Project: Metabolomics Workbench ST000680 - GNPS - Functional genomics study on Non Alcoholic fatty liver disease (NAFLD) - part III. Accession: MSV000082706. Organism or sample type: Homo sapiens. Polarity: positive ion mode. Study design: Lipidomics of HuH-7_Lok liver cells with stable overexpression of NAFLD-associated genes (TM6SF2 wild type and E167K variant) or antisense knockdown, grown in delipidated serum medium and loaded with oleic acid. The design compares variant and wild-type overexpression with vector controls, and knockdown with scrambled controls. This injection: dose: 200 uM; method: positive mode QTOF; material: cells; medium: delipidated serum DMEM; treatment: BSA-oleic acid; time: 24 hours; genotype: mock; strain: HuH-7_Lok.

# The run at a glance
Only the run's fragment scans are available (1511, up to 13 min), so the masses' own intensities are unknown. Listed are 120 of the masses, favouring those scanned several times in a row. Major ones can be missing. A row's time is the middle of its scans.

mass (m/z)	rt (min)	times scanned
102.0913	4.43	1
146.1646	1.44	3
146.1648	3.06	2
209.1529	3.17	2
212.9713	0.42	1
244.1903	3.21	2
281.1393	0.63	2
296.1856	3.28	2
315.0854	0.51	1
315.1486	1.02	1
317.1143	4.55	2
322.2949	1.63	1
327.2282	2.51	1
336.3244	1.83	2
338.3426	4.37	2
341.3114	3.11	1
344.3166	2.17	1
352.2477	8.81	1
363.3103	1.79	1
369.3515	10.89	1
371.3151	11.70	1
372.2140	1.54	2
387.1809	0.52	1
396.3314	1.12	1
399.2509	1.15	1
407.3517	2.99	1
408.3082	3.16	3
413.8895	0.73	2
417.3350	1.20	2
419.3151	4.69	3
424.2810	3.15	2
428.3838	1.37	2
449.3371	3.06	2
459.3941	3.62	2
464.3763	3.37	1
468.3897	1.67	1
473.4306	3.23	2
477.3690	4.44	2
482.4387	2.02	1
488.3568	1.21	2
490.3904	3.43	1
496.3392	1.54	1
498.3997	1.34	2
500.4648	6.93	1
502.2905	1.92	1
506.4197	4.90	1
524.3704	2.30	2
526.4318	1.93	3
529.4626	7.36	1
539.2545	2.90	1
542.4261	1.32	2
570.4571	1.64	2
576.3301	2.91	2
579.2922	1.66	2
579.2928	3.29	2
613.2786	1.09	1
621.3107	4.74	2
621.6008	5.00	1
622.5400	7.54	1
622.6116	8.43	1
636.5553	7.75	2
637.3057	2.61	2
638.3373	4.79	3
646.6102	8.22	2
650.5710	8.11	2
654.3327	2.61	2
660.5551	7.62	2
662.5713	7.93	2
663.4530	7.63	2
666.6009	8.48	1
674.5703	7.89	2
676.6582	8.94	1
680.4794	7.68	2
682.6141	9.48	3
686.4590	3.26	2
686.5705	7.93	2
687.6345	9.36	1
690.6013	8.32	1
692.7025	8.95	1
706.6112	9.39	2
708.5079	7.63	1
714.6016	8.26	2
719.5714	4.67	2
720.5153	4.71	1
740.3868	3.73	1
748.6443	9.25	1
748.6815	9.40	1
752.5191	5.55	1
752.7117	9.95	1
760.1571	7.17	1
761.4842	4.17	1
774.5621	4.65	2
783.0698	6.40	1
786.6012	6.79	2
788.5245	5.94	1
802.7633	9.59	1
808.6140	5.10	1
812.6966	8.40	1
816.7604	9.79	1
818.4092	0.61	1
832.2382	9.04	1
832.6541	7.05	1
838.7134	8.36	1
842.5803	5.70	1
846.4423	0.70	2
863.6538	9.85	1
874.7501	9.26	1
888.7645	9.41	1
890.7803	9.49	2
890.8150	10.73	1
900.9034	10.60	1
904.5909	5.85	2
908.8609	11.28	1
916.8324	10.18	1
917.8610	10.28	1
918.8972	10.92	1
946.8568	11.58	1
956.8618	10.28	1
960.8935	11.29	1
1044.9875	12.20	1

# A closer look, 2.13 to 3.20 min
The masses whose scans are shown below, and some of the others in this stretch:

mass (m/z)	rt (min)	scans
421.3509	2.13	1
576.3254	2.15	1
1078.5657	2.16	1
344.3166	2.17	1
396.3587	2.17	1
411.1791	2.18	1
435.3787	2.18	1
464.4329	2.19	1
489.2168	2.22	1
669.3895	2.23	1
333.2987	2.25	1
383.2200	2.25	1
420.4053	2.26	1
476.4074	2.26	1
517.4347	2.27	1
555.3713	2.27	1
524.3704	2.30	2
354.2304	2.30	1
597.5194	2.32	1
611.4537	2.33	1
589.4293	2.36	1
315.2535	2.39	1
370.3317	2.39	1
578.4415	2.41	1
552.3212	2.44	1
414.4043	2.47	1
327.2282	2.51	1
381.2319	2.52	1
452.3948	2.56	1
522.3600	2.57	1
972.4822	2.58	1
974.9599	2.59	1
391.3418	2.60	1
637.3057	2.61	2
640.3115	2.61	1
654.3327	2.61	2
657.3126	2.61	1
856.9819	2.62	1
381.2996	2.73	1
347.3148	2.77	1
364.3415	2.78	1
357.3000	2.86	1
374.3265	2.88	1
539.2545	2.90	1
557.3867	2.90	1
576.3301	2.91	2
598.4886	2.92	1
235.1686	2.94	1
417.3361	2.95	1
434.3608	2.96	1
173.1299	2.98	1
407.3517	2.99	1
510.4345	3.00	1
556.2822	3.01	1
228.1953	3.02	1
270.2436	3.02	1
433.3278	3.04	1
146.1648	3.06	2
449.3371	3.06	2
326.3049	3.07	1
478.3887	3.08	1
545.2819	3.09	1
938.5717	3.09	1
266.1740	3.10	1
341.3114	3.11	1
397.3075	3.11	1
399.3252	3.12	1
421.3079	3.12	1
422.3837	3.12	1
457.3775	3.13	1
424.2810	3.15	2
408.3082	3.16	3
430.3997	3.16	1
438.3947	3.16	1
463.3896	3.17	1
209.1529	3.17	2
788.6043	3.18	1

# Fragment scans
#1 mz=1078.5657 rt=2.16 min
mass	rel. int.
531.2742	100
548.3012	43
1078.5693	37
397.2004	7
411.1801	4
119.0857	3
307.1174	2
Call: Best ion formula, uncertain: C66H80NO12+. This ion alone may not settle the call. Some main peaks are unassigned, so the spectrum may be mixed.

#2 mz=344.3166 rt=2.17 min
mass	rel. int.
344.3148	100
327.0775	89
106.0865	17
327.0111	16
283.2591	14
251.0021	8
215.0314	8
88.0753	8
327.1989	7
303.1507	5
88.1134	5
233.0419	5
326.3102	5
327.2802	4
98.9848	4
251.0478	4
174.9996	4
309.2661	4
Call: Composition C20H42NO3+; not identified further. Some main peaks are unassigned, so the spectrum may be mixed.

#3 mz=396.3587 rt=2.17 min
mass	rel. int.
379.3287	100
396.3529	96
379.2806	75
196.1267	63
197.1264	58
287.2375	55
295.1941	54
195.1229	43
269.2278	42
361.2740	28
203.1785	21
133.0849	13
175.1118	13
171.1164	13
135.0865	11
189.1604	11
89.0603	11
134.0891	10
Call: Best ion formula, uncertain: C21H48NO5+. The selected precursor is its M+2 isotope peak.

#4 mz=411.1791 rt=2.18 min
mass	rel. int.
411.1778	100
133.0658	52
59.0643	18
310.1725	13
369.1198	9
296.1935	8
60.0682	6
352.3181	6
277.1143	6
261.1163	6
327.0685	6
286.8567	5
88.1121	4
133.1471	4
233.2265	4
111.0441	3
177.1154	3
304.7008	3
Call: Low-mass fragments fit 111.0441 C6H7O2+, 88.1121 C5H14N+.

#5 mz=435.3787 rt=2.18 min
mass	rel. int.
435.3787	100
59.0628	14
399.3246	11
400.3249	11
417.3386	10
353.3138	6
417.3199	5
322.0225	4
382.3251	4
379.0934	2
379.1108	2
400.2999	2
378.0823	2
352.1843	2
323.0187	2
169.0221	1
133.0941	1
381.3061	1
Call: Composition C23H51N2O5+; not identified further. This ion alone may not settle the call.

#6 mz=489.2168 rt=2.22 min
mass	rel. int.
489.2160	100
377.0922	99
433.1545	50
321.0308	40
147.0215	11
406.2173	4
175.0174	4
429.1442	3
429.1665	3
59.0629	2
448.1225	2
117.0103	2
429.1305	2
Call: Best ion formula, uncertain: C23H39O7P2+. This ion alone may not settle the call. Confidence 0.65.
Peak formulas, by exact mass:
377.0922 C15H23O7P2+ (loss of C8H16)
433.1545 C19H31O7P2+ (loss of C4H8)
489.2160 C23H39O7P2+ precursor

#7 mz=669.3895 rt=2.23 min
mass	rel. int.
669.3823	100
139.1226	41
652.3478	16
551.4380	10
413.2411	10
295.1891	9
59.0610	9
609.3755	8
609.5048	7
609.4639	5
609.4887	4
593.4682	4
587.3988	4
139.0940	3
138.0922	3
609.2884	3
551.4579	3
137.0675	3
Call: Low-mass fragments fit 139.1226 C8H15N2+, 59.0610 C2H7N2+.

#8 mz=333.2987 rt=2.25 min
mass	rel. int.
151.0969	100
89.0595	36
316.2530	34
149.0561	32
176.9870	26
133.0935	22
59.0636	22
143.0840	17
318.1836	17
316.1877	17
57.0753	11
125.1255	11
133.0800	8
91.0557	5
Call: Composition C19H41O4+; not identified further. This scan alone may not settle the call.

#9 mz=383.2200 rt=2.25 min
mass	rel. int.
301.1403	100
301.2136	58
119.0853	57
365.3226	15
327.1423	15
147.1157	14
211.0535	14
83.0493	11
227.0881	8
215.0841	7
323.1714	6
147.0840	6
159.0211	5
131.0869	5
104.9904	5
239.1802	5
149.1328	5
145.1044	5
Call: Low-mass fragments fit 119.0853 C9H11+, 83.0493 C5H7O+.

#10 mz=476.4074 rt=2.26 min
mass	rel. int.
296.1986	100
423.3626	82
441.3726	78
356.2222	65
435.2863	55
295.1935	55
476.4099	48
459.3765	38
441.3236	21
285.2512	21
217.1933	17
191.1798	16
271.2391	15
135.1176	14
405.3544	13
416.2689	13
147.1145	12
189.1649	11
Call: C30H54NO3+; most likely C30H50O3 as [M+NH4]+. No structure assigned.

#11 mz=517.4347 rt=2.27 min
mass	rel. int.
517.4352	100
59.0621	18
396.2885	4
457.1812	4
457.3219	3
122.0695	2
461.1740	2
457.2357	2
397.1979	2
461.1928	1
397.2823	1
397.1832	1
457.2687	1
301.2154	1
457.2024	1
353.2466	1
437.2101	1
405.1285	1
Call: Best ion formula, uncertain: C32H57N2O3+. This ion alone may not settle the call.

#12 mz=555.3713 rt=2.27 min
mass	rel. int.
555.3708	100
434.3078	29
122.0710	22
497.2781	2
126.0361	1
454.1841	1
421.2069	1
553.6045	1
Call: Best ion formula, uncertain: C32H51N4O2S+. Confidence 0.68.
Peak formulas, by exact mass:
122.0710 C6H8N3+
126.0361 C6H8NS+
434.3078 C26H44NO2S+ (loss of C6H7N3)
555.3708 C32H51N4O2S+ precursor
Chance of each structure for C32H51N4O2S [M]+:
CCCCCC=CCC=CCCCCCCCCCC(=O)OCCc1sc[n+](Cc2cnc(C)nc2N)c1C (in silico), p=11%
CCCCCC=CCC=CCCCCCCCCCC(=O)Nc1nc(C)ncc1C[n+]1csc(CCO)c1C (in silico), p=4%
something else, p=85%

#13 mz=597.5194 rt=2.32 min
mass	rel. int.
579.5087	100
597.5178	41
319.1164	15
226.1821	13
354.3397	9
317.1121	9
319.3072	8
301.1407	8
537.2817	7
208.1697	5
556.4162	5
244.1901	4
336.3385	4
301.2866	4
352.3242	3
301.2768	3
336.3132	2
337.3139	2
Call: Best ion formula, uncertain: C35H69N2O5+. This scan alone may not settle the call. Confidence 0.77.
Peak formulas, by exact mass:
208.1697 C13H22NO+
244.1901 C13H26NO3+
579.5087 C35H67N2O4+ (loss of H2O)
597.5178 C35H69N2O5+ precursor

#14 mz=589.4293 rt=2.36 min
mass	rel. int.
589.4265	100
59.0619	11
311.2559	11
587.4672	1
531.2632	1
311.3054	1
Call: Best ion formula, uncertain: C30H62NaO9+. This ion alone may not settle the call.

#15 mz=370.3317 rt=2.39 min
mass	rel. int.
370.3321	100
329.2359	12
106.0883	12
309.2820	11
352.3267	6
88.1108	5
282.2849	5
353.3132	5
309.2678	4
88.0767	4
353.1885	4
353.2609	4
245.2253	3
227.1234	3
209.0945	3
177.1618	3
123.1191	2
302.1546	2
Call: Best ion formula, uncertain: C22H44NO3+.

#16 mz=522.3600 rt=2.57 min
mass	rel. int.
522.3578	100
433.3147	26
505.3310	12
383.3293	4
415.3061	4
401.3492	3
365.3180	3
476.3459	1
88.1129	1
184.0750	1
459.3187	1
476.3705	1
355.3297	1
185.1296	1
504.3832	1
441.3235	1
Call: C30H52NO4S+; most likely C30H51NO4S as [M+H]+. No structure assigned. Confidence 0.86. Likely class: Steroids and steroid derivatives.
Peak formulas, by exact mass:
88.1129 C5H14N+
184.0750 C12H10NO+
365.3180 C27H41+
383.3293 C27H43O+ (loss of C3H9NO3S)
415.3061 C26H41NO3+•
433.3147 C27H45O2S+ (loss of C3H7NO2)
522.3578 C30H52NO4S+ precursor

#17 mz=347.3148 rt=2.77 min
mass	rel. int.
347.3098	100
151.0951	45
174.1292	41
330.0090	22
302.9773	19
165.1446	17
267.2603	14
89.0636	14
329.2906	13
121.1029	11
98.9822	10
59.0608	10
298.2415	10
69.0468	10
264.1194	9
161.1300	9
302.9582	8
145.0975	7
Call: Best ion formula, uncertain: C20H43O4+. This scan alone may not settle the call.

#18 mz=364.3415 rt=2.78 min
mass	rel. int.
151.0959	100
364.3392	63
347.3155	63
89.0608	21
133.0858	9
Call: [M+NH4]+ of C20H42O4; probably 2-[2-(2-tetradecoxyethoxy)ethoxy]ethanol, CCCCCCCCCCCCCCOCCOCCOCCO or a near isomer. Confidence 0.72. Likely class: Organooxygen compounds.
Peak formulas, by exact mass:
151.0959 C6H15O4+
347.3155 C20H43O4+ (loss of NH3)
364.3392 C20H46NO4+ precursor

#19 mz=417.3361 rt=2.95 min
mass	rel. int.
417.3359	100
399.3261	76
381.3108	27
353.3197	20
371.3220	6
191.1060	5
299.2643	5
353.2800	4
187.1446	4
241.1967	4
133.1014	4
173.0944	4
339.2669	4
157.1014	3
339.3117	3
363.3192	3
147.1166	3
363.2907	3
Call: C27H45O3+; most likely C27H44O3 as [M+H]+. No structure assigned. This scan alone may not settle the call. Confidence 0.71.
Peak formulas, by exact mass:
133.1014 C10H13+
157.1014 C12H13+
191.1060 C12H15O2+
339.2669 C24H35O+
353.3197 C26H41+ (loss of CH2O2 + H2O)
399.3261 C27H43O2+ (loss of H2O)
417.3359 C27H45O3+ precursor
Chance of each structure for C27H44O3 [M+H]+:
5alpha,8alpha-epidioxycholest-6-en-3beta-ol, CC(C)CCCC(C)C1CCC2C1(C)CCC1C23C=CC2(CC(O)CCC12C)OO3, p=19%
2,22,25-trideoxyecdysone, CC(C)CCCC(C)C1CCC2(O)C3=CC(=O)C4CC(O)CCC4(C)C3CCC12C, p=3%
something else, p=78%

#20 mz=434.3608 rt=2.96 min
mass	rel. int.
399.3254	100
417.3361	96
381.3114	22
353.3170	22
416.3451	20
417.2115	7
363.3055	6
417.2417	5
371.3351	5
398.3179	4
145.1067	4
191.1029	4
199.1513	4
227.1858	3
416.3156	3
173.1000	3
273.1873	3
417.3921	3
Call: Best ion formula, uncertain: C27H48NO3+. This ion alone may not settle the call. Confidence 0.67.
Peak formulas, by exact mass:
363.3055 C27H39+
399.3254 C27H43O2+ (loss of H2O + NH3)
417.3361 C27H45O3+ (loss of NH3)

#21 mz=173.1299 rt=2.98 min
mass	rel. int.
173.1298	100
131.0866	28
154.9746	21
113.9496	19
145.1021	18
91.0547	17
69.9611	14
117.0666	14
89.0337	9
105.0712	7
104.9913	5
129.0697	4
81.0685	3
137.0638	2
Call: Losses from the precursor: C4H8 to 117.0666.

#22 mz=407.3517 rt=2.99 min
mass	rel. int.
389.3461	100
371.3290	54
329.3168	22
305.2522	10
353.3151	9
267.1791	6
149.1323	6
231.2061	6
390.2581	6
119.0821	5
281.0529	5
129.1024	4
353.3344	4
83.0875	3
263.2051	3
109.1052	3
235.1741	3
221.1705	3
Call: Losses from the precursor: 2 H2O to 371.3290. Low-mass fragments fit 149.1323 C11H17+.

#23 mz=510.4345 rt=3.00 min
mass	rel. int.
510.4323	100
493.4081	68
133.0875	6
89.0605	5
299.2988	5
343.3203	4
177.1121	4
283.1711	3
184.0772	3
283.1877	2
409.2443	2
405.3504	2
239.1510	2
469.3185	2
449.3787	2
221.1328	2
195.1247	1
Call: Losses from the precursor: NH3 to 493.4081. Low-mass fragments fit 89.0605 C4H9O2+.

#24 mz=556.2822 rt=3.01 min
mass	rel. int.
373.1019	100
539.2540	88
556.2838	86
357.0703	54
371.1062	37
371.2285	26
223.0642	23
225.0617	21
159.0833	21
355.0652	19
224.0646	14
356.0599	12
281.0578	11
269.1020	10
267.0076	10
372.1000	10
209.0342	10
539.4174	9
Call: Formula candidates: C24H43N3NaO10+ 0.87; C30H42N3O5S+ 0.12. If right, neutral C24H43N3O10, [M+Na]+. Assuming C24H43N3NaO10+: assigned product ions: 539.2540 C24H40N2NaO10+, 372.1000 C12H19N3NaO9+, 371.1062 C13H20N2NaO9+, 356.0599 C12H15NNaO10+, 355.0652 C13H16NaO10+, 269.1020 C13H17O6+, 224.0646 C7H11N3NaO4+. Losses from the precursor: NH3 to 539.2540.

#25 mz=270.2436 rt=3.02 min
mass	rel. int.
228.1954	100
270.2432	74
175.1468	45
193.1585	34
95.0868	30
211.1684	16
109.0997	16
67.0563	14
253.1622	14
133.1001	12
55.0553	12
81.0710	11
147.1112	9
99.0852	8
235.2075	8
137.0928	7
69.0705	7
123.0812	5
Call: Best ion formula, uncertain: C16H32NO2+. This scan alone may not settle the call. Confidence 0.88.
Peak formulas, by exact mass:
69.0705 C5H9+
123.0812 C8H11O+
133.1001 C10H13+
193.1585 C13H21O+
211.1684 C13H23O2+ (loss of C3H9N)
228.1954 C13H26NO2+ (loss of C3H6)
270.2432 C16H32NO2+ precursor

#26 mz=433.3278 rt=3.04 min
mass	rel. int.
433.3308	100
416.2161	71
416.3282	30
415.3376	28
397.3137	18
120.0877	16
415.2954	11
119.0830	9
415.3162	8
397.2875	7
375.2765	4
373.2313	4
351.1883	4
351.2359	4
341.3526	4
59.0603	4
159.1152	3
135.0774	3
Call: Losses from the precursor: H2O to 415.3162. Low-mass fragments fit 59.0603 C2H7N2+.

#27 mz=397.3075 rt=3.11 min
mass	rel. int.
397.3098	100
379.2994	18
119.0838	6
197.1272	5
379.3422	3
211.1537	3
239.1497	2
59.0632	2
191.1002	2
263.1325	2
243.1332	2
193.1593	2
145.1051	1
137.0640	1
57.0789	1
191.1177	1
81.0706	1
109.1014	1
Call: Best ion formula, uncertain: C27H41O2+. This scan alone may not settle the call.

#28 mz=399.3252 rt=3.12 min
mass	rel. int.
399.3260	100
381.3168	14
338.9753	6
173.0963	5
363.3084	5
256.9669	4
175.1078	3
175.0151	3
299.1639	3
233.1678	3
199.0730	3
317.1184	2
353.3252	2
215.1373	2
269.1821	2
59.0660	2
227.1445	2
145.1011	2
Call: Best ion formula, uncertain: C27H43O2+.

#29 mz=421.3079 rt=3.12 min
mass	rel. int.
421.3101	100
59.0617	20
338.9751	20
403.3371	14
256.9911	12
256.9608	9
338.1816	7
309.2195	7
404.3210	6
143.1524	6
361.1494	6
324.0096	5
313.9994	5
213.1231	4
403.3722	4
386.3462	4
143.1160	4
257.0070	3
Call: Best ion formula, uncertain: C27H42NaO2+. This ion alone may not settle the call.

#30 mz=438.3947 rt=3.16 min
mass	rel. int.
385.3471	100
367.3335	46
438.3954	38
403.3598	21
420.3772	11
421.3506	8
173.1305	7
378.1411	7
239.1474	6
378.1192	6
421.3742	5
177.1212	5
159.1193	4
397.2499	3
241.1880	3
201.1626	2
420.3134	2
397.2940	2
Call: Formula candidates: C27H52NO3+ 0.40.

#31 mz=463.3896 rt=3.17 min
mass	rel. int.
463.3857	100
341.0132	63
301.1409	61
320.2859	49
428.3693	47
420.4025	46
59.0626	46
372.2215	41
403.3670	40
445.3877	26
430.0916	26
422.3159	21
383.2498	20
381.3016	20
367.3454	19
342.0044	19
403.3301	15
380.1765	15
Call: Losses from the precursor: C2H4O2 to 403.3670.

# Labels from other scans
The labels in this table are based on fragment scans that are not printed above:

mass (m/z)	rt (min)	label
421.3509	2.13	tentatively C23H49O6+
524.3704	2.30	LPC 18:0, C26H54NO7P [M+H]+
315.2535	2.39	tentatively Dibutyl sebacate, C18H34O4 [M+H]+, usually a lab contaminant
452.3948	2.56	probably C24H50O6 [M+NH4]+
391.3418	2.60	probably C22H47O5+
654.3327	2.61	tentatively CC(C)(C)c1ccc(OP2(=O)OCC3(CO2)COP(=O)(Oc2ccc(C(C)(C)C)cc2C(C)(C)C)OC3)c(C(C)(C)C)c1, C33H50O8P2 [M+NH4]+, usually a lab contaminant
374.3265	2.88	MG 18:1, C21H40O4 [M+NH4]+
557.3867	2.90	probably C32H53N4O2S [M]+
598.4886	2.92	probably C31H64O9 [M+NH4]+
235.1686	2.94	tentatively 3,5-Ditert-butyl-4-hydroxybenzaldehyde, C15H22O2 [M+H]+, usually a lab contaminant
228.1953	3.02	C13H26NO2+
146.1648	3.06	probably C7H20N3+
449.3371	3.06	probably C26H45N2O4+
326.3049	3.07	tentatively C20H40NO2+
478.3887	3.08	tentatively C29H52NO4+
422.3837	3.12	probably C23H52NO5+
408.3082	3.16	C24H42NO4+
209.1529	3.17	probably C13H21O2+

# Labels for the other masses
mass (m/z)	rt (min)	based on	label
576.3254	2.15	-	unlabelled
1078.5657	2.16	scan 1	tentatively C66H80NO12+ (the spectrum may be mixed)
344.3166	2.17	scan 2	probably C20H42NO3+ (the spectrum may be mixed)
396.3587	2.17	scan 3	perhaps an isotope peak of C21H48NO5+
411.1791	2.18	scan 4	unlabelled
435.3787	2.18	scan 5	probably C23H51N2O5+
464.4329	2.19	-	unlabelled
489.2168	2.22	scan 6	tentatively C23H39O7P2+
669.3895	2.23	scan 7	unlabelled
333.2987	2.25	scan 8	probably C19H41O4+
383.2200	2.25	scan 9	unlabelled
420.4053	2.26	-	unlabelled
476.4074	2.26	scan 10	probably C30H50O3 [M+NH4]+
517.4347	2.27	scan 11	tentatively C32H57N2O3+
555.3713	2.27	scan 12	tentatively C32H51N4O2S+
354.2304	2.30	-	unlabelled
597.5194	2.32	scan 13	tentatively C35H69N2O5+
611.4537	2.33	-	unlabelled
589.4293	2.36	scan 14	tentatively C30H62NaO9+
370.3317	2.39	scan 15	tentatively C22H44NO3+
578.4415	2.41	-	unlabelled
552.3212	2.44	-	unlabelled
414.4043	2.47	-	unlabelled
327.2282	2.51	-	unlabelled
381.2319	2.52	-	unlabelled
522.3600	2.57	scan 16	probably C30H51NO4S [M+H]+
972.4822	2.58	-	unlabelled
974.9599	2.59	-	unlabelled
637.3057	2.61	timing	probably [M+H]+ of the molecule that gives 654.3327 (C33H50O8P2), usually a lab contaminant
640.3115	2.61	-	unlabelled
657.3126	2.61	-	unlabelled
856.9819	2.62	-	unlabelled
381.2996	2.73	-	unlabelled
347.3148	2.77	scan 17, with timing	probably [M+H]+ of the molecule that gives 364.3415 (likely 2-[2-(2-tetradecoxyethoxy)ethoxy]ethanol or an isomer), usually a lab contaminant
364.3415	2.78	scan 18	likely 2-[2-(2-tetradecoxyethoxy)ethoxy]ethanol or an isomer, C20H42O4 [M+NH4]+, usually a lab contaminant
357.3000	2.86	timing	probably [M+H]+ of the molecule that gives 374.3265 (MG 18:1)
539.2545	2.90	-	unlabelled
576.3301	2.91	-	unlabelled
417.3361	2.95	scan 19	probably C27H44O3 [M+H]+
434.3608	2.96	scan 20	tentatively C27H48NO3+
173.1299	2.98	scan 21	unlabelled
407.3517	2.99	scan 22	unlabelled
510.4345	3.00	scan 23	unlabelled
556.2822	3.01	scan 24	unlabelled
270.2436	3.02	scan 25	tentatively C16H32NO2+
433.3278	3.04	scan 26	unlabelled
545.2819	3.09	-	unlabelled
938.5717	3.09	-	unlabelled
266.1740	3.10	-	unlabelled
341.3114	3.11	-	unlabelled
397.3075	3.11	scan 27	tentatively C27H41O2+
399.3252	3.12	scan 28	tentatively C27H43O2+
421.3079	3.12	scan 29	tentatively C27H42NaO2+
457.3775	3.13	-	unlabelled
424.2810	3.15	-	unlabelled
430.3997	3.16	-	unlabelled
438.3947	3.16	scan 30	unlabelled
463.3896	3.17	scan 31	unlabelled
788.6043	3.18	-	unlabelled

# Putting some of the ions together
- At 2.61 min, 2 masses probably come from one molecule, tentatively CC(C)(C)c1ccc(OP2(=O)OCC3(CO2)COP(=O)(Oc2ccc(C(C)(C)C)cc2C(C)(C)C)OC3)c(C(C)(C)C)c1 (C33H50O8P2), usually a lab contaminant: 654.3327 [M+NH4]+ and 637.3057 [M+H]+.
- At 2.78 min, 2 masses probably come from one molecule, likely 2-[2-(2-tetradecoxyethoxy)ethoxy]ethanol or an isomer (C20H42O4), usually a lab contaminant: 364.3415 [M+NH4]+ and 347.3148 [M+H]+.
- At 2.88 min, 2 masses probably come from one molecule, MG 18:1 (C21H40O4): 374.3265 [M+NH4]+ and 357.3000 [M+H]+.